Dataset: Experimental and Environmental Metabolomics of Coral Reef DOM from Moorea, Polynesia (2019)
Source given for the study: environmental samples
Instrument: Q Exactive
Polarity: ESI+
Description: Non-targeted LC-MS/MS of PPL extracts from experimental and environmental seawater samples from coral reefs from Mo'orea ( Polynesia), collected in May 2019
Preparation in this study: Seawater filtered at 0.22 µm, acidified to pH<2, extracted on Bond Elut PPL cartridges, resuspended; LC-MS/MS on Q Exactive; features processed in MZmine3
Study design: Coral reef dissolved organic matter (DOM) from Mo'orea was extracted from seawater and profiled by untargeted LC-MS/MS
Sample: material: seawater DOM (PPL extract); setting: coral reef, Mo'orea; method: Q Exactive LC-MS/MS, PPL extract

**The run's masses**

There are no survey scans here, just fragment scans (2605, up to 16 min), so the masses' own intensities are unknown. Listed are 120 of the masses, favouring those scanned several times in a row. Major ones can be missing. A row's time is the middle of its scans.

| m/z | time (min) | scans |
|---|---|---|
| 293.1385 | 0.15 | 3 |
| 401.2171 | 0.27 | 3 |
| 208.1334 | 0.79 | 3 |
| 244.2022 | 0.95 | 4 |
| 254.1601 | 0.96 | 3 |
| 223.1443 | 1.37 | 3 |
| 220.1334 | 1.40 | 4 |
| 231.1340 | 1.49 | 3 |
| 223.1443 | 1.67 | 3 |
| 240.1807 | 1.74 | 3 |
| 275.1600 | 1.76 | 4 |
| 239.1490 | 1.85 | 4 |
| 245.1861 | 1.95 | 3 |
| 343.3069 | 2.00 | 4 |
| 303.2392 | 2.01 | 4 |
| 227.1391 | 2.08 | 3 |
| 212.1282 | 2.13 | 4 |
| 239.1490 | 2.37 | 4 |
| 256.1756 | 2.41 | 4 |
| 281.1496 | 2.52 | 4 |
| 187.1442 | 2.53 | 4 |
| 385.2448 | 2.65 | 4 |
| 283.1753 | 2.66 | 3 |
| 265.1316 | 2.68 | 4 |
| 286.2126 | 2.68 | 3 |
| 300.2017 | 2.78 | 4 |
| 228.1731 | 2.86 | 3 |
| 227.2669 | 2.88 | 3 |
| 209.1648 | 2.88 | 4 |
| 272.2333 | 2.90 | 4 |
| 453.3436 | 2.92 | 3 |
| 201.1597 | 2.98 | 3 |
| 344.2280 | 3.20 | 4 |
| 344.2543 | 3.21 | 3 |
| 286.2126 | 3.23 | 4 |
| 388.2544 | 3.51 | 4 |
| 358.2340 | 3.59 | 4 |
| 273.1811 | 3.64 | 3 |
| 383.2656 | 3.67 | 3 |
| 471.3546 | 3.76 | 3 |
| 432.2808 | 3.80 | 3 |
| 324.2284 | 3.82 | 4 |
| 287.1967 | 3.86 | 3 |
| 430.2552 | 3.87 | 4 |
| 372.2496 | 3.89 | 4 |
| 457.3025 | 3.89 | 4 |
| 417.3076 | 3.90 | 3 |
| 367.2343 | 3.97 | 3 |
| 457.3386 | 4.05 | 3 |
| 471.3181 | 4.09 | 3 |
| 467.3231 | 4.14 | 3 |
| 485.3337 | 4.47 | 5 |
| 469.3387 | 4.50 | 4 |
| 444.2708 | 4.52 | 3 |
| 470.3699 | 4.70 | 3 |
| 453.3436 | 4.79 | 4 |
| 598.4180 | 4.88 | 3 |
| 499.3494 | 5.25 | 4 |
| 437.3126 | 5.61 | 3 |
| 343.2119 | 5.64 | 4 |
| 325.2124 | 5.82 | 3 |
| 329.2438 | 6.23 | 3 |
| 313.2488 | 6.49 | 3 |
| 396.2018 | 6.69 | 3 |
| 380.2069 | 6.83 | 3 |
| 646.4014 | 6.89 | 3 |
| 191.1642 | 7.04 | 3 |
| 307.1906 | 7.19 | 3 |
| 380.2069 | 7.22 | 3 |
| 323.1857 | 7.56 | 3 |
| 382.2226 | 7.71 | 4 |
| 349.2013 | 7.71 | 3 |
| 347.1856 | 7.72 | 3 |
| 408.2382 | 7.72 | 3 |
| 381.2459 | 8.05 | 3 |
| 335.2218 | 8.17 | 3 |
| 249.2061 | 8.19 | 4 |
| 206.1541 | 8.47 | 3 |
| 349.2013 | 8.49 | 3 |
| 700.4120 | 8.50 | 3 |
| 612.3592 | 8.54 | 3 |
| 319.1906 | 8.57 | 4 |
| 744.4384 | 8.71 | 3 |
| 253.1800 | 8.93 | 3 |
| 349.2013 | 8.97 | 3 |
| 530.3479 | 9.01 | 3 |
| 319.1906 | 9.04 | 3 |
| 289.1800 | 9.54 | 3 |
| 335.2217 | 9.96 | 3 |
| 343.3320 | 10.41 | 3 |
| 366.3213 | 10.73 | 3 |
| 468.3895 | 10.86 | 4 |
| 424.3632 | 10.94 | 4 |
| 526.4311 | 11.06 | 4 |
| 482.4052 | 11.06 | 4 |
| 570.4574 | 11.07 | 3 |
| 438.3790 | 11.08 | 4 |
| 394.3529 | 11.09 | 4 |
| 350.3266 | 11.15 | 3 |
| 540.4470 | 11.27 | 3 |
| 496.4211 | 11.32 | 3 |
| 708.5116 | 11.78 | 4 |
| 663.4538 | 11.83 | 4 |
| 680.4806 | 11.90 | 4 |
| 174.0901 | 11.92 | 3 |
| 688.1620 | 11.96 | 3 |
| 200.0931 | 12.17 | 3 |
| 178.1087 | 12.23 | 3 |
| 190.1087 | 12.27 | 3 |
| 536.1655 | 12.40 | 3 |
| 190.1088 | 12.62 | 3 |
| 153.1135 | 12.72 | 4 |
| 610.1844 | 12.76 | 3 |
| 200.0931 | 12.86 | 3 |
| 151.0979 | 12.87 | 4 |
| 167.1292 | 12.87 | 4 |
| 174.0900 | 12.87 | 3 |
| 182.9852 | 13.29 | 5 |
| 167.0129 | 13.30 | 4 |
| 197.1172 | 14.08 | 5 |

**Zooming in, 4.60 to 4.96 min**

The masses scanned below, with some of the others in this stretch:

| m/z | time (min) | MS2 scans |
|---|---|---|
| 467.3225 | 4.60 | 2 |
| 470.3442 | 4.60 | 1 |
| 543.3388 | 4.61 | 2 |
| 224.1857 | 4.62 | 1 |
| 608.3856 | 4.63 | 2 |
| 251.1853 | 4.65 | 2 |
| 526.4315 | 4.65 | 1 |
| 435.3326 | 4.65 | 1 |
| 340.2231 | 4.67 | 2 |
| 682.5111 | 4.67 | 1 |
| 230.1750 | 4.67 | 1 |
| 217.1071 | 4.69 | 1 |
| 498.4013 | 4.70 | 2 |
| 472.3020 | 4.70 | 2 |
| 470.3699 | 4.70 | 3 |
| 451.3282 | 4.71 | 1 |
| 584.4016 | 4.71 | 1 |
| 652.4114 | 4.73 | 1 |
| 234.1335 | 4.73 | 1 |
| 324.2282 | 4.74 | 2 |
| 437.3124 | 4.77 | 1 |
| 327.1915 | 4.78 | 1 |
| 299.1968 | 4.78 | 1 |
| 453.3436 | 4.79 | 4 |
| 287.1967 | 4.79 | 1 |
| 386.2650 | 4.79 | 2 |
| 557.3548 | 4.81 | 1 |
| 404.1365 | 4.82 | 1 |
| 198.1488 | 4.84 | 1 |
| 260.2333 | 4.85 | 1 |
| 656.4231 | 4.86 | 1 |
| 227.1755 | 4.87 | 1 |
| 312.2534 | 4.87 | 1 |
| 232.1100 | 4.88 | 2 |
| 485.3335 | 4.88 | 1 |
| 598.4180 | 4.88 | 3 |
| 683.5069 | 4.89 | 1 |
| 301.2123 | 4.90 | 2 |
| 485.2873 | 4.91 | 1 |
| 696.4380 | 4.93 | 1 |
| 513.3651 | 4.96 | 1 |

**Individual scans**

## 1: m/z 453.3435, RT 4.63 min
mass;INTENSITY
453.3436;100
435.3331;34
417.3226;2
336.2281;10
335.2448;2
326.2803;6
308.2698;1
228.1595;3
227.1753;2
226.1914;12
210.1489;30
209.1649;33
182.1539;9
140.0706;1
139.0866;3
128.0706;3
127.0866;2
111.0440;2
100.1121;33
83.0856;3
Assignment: The ion is C24H45N4O4+. Estimated probability 1.00. Class: Lactams.
Peaks:
- m/z 453.3436 C24H45N4O4+ (precursor)
- m/z 435.3331 C24H43N4O3+ (H2O lost)
- m/z 417.3226 C24H41N4O2+ (2 H2O lost)
- m/z 336.2281 C18H30N3O3+
- m/z 335.2448 C18H31N4O2+
- m/z 326.2803 C18H36N3O2+
- m/z 228.1595 C12H22NO3+
- m/z 227.1753 C12H23N2O2+
- m/z 226.1914 C12H24N3O+
- m/z 210.1489 C12H20NO2+
- m/z 209.1649 C12H21N2O+
- m/z 182.1539 C11H20NO+
- m/z 140.0706 C7H10NO2+
- m/z 139.0866 C7H11N2O+
- m/z 128.0706 C6H10NO2+
- m/z 127.0866 C6H11N2O+
- m/z 111.0440 C6H7O2+
- m/z 100.1121 C6H14N+
- m/z 83.0856 C6H11+

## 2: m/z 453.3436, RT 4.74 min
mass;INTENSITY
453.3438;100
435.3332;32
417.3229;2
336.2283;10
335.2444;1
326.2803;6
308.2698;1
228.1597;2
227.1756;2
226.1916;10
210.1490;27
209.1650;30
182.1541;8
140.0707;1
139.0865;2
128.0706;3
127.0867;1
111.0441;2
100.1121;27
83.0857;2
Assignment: The ion is C24H45N4O4+. Estimated probability 1.00. Class: Lactams.
Peaks:
- m/z 453.3438 C24H45N4O4+ (precursor)
- m/z 435.3332 C24H43N4O3+ (H2O lost)
- m/z 417.3229 C24H41N4O2+ (2 H2O lost)
- m/z 336.2283 C18H30N3O3+
- m/z 335.2444 C18H31N4O2+
- m/z 326.2803 C18H36N3O2+
- m/z 228.1597 C12H22NO3+
- m/z 227.1756 C12H23N2O2+
- m/z 226.1916 C12H24N3O+
- m/z 210.1490 C12H20NO2+
- m/z 209.1650 C12H21N2O+
- m/z 182.1541 C11H20NO+
- m/z 139.0865 C7H11N2O+
- m/z 128.0706 C6H10NO2+
- m/z 127.0867 C6H11N2O+
- m/z 111.0441 C6H7O2+
- m/z 100.1121 C6H14N+
- m/z 83.0857 C6H11+

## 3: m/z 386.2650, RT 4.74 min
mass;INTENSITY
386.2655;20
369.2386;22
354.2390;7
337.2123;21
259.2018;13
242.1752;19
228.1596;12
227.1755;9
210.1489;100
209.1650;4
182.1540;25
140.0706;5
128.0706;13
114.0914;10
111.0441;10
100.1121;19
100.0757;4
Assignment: Likely formula C19H35N3O5 ([M+H]+, ion C19H36N3O5+). Estimated probability 0.92.
Peaks:
- m/z 386.2655 C19H36N3O5+ (precursor)
- m/z 369.2386 C19H33N2O5+ (NH3 lost)
- m/z 354.2390 C18H32N3O4+ (CH4O lost)
- m/z 337.2123 C18H29N2O4+
- m/z 259.2018 C13H27N2O3+
- m/z 242.1752 C13H24NO3+
- m/z 228.1596 C12H22NO3+
- m/z 227.1755 C12H23N2O2+
- m/z 210.1489 C12H20NO2+
- m/z 182.1540 C11H20NO+
- m/z 140.0706 C7H10NO2+
- m/z 128.0706 C6H10NO2+
- m/z 114.0914 C6H12NO+
- m/z 111.0441 C6H7O2+
- m/z 100.1121 C6H14N+
- m/z 100.0757 C5H10NO+

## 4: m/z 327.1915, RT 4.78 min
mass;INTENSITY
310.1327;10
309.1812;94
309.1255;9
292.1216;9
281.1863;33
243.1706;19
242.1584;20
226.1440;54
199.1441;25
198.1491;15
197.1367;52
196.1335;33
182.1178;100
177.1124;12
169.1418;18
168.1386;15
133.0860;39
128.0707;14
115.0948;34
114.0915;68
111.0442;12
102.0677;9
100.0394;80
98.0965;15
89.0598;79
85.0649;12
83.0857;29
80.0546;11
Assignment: Likely formula C16H26N2O5 ([M+H]+, ion C16H27N2O5+). Estimated probability 0.70.
Peaks:
- m/z 309.1812 C16H25N2O4+ (H2O lost)
- m/z 281.1863 C15H25N2O3+ (CH2O2 lost)
- m/z 243.1706 C12H23N2O3+ (C4H4O2 lost)
- m/z 226.1440 C12H20NO3+
- m/z 199.1441 C10H19N2O2+
- m/z 198.1491 C11H20NO2+
- m/z 196.1335 C11H18NO2+
- m/z 182.1178 C10H16NO2+
- m/z 177.1124 C8H17O4+
- m/z 168.1386 C10H18NO+
- m/z 133.0860 C6H13O3+
- m/z 128.0707 C6H10NO2+
- m/z 114.0915 C6H12NO+
- m/z 111.0442 C6H7O2+
- m/z 100.0394 C4H6NO2+
- m/z 98.0965 C6H12N+
- m/z 89.0598 C4H9O2+
- m/z 85.0649 C5H9O+
- m/z 83.0857 C6H11+

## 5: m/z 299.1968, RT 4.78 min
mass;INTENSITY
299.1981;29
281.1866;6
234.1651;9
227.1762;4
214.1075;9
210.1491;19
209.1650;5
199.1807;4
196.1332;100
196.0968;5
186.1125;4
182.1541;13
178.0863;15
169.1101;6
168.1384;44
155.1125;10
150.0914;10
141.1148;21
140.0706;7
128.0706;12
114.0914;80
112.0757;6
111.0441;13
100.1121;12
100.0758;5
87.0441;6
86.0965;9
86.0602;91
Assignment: Ion formula probably C15H27N2O4+. Estimated probability 0.55.
Peaks:
- m/z 299.1981 C15H27N2O4+ (precursor)
- m/z 281.1866 C15H25N2O3+ (H2O lost)
- m/z 214.1075 C10H16NO4+ (C5H11N lost)
- m/z 210.1491 C12H20NO2+ (C3H7NO2 lost)
- m/z 209.1650 C12H21N2O+ (C3H6O3 lost)
- m/z 199.1807 C11H23N2O+
- m/z 196.1332 C11H18NO2+
- m/z 196.0968 C10H14NO3+
- m/z 182.1541 C11H20NO+
- m/z 168.1384 C10H18NO+
- m/z 150.0914 C9H12NO+
- m/z 140.0706 C7H10NO2+
- m/z 128.0706 C6H10NO2+
- m/z 114.0914 C6H12NO+
- m/z 112.0757 C6H10NO+
- m/z 111.0441 C6H7O2+
- m/z 100.1121 C6H14N+
- m/z 100.0758 C5H10NO+
- m/z 87.0441 C4H7O2+
- m/z 86.0965 C5H12N+
- m/z 86.0602 C4H8NO+

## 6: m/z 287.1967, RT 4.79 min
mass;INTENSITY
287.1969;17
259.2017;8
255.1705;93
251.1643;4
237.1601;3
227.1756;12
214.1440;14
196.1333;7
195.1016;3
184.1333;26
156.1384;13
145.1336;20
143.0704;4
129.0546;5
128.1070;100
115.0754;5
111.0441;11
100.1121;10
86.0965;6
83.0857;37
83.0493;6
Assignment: The ion is C14H27N2O4+. Estimated probability 1.00.
Peaks:
- m/z 287.1969 C14H27N2O4+ (precursor)
- m/z 259.2017 C13H27N2O3+ (CO lost)
- m/z 255.1705 C13H23N2O3+ (CH4O lost)
- m/z 227.1756 C12H23N2O2+ (C2H4O2 lost)
- m/z 214.1440 C11H20NO3+ (C3H7NO lost)
- m/z 196.1333 C11H18NO2+ (C3H9NO2 lost)
- m/z 184.1333 C10H18NO2+
- m/z 156.1384 C9H18NO+
- m/z 145.1336 C7H17N2O+
- m/z 129.0546 C6H9O3+
- m/z 128.1070 C7H14NO+
- m/z 115.0754 C6H11O2+
- m/z 111.0441 C6H7O2+
- m/z 100.1121 C6H14N+
- m/z 86.0965 C5H12N+
- m/z 83.0857 C6H11+
- m/z 83.0493 C5H7O+

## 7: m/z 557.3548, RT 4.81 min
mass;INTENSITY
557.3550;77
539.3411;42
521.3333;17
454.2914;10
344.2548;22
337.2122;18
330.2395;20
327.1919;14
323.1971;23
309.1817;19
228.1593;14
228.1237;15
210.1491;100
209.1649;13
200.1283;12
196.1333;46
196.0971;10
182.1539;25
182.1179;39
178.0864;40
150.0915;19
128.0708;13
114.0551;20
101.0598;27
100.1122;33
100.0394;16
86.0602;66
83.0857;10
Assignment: Neutral losses: 2 H2O to 521.3333. Formula candidates: C27H49N4O8+ 0.83. If right, neutral C27H48N4O8, [M+H]+. Under C27H49N4O8+: fragment formulas: 521.3333 C27H45N4O6+, 454.2914 C23H40N3O6+, 344.2548 C17H34N3O4+, 337.2122 C18H29N2O4+, 330.2395 C16H32N3O4+, 327.1919 C16H27N2O5+, 323.1971 C17H27N2O4+, 309.1817 C16H25N2O4+, 228.1593 C12H22NO3+, 228.1237 C11H18NO4+, 210.1491 C12H20NO2+, 209.1649 C12H21N2O+, 200.1283 C10H18NO3+, 196.1333 C11H18NO2+, 196.0971 C10H14NO3+, 182.1539 C11H20NO+, 182.1179 C10H16NO2+, 178.0864 C10H12NO2+, 150.0915 C9H12NO+, 128.0708 C6H10NO2+, 114.0551 C5H8NO2+, 101.0598 C5H9O2+, 100.1122 C6H14N+, 100.0394 C4H6NO2+, 86.0602 C4H8NO+, 83.0857 C6H11+.

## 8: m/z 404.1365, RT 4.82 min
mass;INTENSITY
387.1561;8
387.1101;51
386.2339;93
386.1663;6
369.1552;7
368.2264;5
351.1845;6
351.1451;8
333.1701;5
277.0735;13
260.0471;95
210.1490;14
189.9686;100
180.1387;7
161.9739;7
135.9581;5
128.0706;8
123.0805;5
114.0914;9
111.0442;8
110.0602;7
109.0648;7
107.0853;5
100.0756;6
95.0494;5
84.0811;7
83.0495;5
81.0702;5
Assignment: Neutral losses: NH3 to 387.1101. Small ions: 128.0706 C6H10NO2+, 114.0914 C6H12NO+, 111.0442 C6H7O2+, 110.0602 C6H8NO+, 109.0648 C7H9O+, 107.0853 C8H11+, 100.0756 C5H10NO+, 84.0811 C5H10N+, 83.0495 C5H7O+, 81.0702 C6H9+.

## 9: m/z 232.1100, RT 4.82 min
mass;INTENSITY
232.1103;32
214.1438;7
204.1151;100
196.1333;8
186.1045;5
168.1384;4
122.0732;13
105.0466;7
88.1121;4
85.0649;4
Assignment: The ion is C11H19ClNO2+. Estimated probability 0.91.
Peaks:
- m/z 232.1103 C11H19ClNO2+ (precursor)
- m/z 204.1151 C10H19ClNO+ (CO lost)
- m/z 196.1333 C11H18NO2+ (HCl lost)
- m/z 186.1045 C10H17ClN+ (CH2O2 lost)
- m/z 122.0732 C5H13ClN+
- m/z 105.0466 C5H10Cl+

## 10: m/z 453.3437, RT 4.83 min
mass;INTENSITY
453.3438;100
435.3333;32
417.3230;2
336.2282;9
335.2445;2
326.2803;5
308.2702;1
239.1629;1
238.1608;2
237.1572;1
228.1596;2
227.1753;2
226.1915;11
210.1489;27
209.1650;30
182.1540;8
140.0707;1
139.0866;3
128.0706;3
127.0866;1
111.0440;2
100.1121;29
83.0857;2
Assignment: The ion is C24H45N4O4+. Estimated probability 1.00. Class: Lactams.
Peaks:
- m/z 453.3438 C24H45N4O4+ (precursor)
- m/z 435.3333 C24H43N4O3+ (H2O lost)
- m/z 417.3230 C24H41N4O2+ (2 H2O lost)
- m/z 336.2282 C18H30N3O3+
- m/z 335.2445 C18H31N4O2+
- m/z 326.2803 C18H36N3O2+
- m/z 228.1596 C12H22NO3+
- m/z 227.1753 C12H23N2O2+
- m/z 226.1915 C12H24N3O+
- m/z 210.1489 C12H20NO2+
- m/z 209.1650 C12H21N2O+
- m/z 182.1540 C11H20NO+
- m/z 140.0707 C7H10NO2+
- m/z 139.0866 C7H11N2O+
- m/z 128.0706 C6H10NO2+
- m/z 127.0866 C6H11N2O+
- m/z 111.0440 C6H7O2+
- m/z 100.1121 C6H14N+
- m/z 83.0857 C6H11+

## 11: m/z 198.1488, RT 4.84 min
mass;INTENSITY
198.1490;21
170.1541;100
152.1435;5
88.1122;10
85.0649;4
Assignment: The ion is C11H20NO2+. Estimated probability 1.00.
Peaks:
- m/z 198.1490 C11H20NO2+ (precursor)
- m/z 170.1541 C10H20NO+ (CO lost)
- m/z 152.1435 C10H18N+ (CH2O2 lost)
- m/z 88.1122 C5H14N+
- m/z 85.0649 C5H9O+

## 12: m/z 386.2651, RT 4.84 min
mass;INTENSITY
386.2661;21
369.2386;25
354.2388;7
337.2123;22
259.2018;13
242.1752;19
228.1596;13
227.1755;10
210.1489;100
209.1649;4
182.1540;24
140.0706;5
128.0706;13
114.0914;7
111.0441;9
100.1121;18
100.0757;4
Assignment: Likely formula C19H35N3O5 ([M+H]+, ion C19H36N3O5+). Estimated probability 0.92.
Peaks:
- m/z 386.2661 C19H36N3O5+ (precursor)
- m/z 369.2386 C19H33N2O5+ (NH3 lost)
- m/z 354.2388 C18H32N3O4+ (CH4O lost)
- m/z 337.2123 C18H29N2O4+
- m/z 259.2018 C13H27N2O3+
- m/z 242.1752 C13H24NO3+
- m/z 228.1596 C12H22NO3+
- m/z 227.1755 C12H23N2O2+
- m/z 210.1489 C12H20NO2+
- m/z 209.1649 C12H21N2O+
- m/z 182.1540 C11H20NO+
- m/z 140.0706 C7H10NO2+
- m/z 128.0706 C6H10NO2+
- m/z 114.0914 C6H12NO+
- m/z 111.0441 C6H7O2+
- m/z 100.1121 C6H14N+
- m/z 100.0757 C5H10NO+

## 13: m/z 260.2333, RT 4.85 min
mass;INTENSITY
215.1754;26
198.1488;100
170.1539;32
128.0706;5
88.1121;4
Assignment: Neutral losses: C2H7N to 215.1754. Small ions: 170.1539 C10H20NO+. Formula candidates: C13H30N3O2+ 0.26.

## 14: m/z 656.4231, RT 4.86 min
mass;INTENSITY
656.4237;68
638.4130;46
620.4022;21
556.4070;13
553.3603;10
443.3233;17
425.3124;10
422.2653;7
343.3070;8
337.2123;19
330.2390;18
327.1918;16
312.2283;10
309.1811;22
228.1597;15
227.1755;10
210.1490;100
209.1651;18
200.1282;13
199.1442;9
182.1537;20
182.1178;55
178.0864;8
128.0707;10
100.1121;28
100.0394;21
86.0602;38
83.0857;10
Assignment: Likely formula C32H57N5O9 ([M+H]+, ion C32H58N5O9+). Estimated probability 0.92.
Peaks:
- m/z 656.4237 C32H58N5O9+ (precursor)
- m/z 638.4130 C32H56N5O8+ (H2O lost)
- m/z 620.4022 C32H54N5O7+ (2 H2O lost)
- m/z 556.4070 C28H54N5O6+
- m/z 553.3603 C28H49N4O7+
- m/z 443.3233 C22H43N4O5+
- m/z 422.2653 C22H36N3O5+
- m/z 343.3070 C18H39N4O2+
- m/z 337.2123 C18H29N2O4+
- m/z 330.2390 C16H32N3O4+
- m/z 327.1918 C16H27N2O5+
- m/z 312.2283 C16H30N3O3+
- m/z 309.1811 C16H25N2O4+
- m/z 228.1597 C12H22NO3+
- m/z 227.1755 C12H23N2O2+
- m/z 210.1490 C12H20NO2+
- m/z 209.1651 C12H21N2O+
- m/z 200.1282 C10H18NO3+
- m/z 199.1442 C10H19N2O2+
- m/z 182.1537 C11H20NO+
- m/z 182.1178 C10H16NO2+
- m/z 178.0864 C10H12NO2+
- m/z 128.0707 C6H10NO2+
- m/z 100.1121 C6H14N+
- m/z 100.0394 C4H6NO2+
- m/z 86.0602 C4H8NO+
- m/z 83.0857 C6H11+

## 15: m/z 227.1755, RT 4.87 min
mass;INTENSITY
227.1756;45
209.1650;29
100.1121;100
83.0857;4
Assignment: The ion is C12H23N2O2+. Estimated probability 1.00.
Peaks:
- m/z 227.1756 C12H23N2O2+ (precursor)
- m/z 209.1650 C12H21N2O+ (H2O lost)
- m/z 100.1121 C6H14N+
- m/z 83.0857 C6H11+

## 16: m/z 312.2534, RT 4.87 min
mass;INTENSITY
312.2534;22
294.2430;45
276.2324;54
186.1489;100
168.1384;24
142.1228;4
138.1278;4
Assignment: Likely formula C18H33NO3 ([M+H]+, ion C18H34NO3+). Estimated probability 0.87.
Peaks:
- m/z 312.2534 C18H34NO3+ (precursor)
- m/z 294.2430 C18H32NO2+ (H2O lost)
- m/z 276.2324 C18H30NO+ (2 H2O lost)
- m/z 186.1489 C10H20NO2+
- m/z 168.1384 C10H18NO+
- m/z 138.1278 C9H16N+

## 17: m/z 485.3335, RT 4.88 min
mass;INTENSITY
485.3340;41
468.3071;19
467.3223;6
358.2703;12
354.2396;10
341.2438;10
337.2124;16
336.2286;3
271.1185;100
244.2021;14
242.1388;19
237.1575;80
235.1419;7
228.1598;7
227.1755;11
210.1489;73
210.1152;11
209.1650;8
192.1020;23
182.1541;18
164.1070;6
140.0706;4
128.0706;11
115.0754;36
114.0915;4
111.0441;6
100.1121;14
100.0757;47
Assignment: Likely formula C24H44N4O6 ([M+H]+, ion C24H45N4O6+). Estimated probability 0.97.
Peaks:
- m/z 485.3340 C24H45N4O6+ (precursor)
- m/z 468.3071 C24H42N3O6+ (NH3 lost)
- m/z 467.3223 C24H43N4O5+ (H2O lost)
- m/z 358.2703 C18H36N3O4+
- m/z 354.2396 C18H32N3O4+
- m/z 341.2438 C18H33N2O4+
- m/z 337.2124 C18H29N2O4+
- m/z 271.1185 C13H19O6+
- m/z 244.2021 C12H26N3O2+
- m/z 242.1388 C12H20NO4+
- m/z 228.1598 C12H22NO3+
- m/z 227.1755 C12H23N2O2+
- m/z 210.1489 C12H20NO2+
- m/z 210.1152 C14H14N2+•
- m/z 209.1650 C12H21N2O+
- m/z 192.1020 C11H14NO2+
- m/z 182.1541 C11H20NO+
- m/z 164.1070 C10H14NO+
- m/z 128.0706 C6H10NO2+
- m/z 115.0754 C6H11O2+
- m/z 114.0915 C6H12NO+
- m/z 111.0441 C6H7O2+
- m/z 100.1121 C6H14N+
- m/z 100.0757 C5H10NO+

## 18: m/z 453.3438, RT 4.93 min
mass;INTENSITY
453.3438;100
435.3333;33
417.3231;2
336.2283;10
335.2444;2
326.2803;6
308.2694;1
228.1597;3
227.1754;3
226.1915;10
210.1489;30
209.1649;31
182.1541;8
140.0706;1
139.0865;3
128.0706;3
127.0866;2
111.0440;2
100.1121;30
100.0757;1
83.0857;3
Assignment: The ion is C24H45N4O4+. Estimated probability 1.00. Class: Lactams.
Peaks:
- m/z 453.3438 C24H45N4O4+ (precursor)
- m/z 435.3333 C24H43N4O3+ (H2O lost)
- m/z 417.3231 C24H41N4O2+ (2 H2O lost)
- m/z 336.2283 C18H30N3O3+
- m/z 335.2444 C18H31N4O2+
- m/z 326.2803 C18H36N3O2+
- m/z 228.1597 C12H22NO3+
- m/z 227.1754 C12H23N2O2+
- m/z 226.1915 C12H24N3O+
- m/z 210.1489 C12H20NO2+
- m/z 209.1649 C12H21N2O+
- m/z 182.1541 C11H20NO+
- m/z 140.0706 C7H10NO2+
- m/z 139.0865 C7H11N2O+
- m/z 128.0706 C6H10NO2+
- m/z 127.0866 C6H11N2O+
- m/z 111.0440 C6H7O2+
- m/z 100.1121 C6H14N+
- m/z 83.0857 C6H11+

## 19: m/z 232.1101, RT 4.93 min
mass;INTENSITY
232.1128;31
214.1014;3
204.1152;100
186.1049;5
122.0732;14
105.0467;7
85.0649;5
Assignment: The ion is C11H19ClNO2+. Estimated probability 0.99.
Peaks:
- m/z 232.1128 C11H19ClNO2+ (precursor)
- m/z 204.1152 C10H19ClNO+ (CO lost)
- m/z 186.1049 C10H17ClN+ (CH2O2 lost)
- m/z 122.0732 C5H13ClN+
- m/z 105.0467 C5H10Cl+
- m/z 85.0649 C5H9O+

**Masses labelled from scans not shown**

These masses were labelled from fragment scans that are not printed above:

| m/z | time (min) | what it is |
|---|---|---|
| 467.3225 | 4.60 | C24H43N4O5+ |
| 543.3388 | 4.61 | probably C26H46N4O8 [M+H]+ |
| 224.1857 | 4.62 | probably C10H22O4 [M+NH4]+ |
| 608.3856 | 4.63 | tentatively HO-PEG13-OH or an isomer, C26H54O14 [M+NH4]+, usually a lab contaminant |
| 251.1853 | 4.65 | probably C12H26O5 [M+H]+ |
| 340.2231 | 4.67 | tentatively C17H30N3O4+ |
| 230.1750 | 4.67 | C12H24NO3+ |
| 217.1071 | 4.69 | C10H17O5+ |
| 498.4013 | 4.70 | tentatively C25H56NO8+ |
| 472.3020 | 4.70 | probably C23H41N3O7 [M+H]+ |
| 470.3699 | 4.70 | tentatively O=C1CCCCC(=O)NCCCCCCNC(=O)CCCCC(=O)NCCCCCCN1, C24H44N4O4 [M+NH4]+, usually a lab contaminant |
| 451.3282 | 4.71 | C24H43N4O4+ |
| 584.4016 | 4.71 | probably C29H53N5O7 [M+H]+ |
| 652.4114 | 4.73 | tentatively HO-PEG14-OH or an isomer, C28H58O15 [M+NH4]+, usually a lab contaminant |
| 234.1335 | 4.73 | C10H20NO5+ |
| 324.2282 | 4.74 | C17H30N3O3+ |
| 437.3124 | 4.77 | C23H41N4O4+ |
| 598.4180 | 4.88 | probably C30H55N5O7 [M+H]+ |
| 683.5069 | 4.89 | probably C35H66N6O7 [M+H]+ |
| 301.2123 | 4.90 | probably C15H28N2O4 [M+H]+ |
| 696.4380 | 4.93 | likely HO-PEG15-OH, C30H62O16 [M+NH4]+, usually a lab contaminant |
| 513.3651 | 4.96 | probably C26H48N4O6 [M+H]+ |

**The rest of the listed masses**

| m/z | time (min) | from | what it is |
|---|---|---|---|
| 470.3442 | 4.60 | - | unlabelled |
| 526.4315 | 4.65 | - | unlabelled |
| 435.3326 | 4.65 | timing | probably [M+H-H2O]+ of the molecule that gives 470.3699 (tentatively O=C1CCCCC(=O)NCCCCCCNC(=O)CCCCC(=O)NCCCCCCN1), usually a lab contaminant |
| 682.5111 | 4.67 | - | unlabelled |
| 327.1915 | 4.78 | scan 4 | probably C16H26N2O5 [M+H]+ |
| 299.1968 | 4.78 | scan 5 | tentatively C15H27N2O4+ |
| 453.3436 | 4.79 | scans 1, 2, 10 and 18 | C24H45N4O4+ |
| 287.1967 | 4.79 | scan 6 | C14H27N2O4+ |
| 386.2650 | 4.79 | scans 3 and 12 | probably C19H35N3O5 [M+H]+ |
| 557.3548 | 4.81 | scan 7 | unlabelled |
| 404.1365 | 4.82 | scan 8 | unlabelled |
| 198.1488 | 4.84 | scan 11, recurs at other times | C11H20NO2+ (perhaps background, or a peak's tail) |
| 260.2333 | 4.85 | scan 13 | unlabelled |
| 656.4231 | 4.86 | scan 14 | probably C32H57N5O9 [M+H]+ |
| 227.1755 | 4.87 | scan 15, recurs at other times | C12H23N2O2+ (perhaps background, or a peak's tail) |
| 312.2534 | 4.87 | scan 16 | probably C18H33NO3 [M+H]+ |
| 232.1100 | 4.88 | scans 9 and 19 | C11H19ClNO2+ |
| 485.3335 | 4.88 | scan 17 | probably C24H44N4O6 [M+H]+ |
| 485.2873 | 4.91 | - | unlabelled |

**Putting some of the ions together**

- At 4.70 min, 2 masses probably come from one molecule, tentatively O=C1CCCCC(=O)NCCCCCCNC(=O)CCCCC(=O)NCCCCCCN1 (C24H44N4O4), usually a lab contaminant: 470.3699 [M+NH4]+ and 435.3326 [M+H-H2O]+.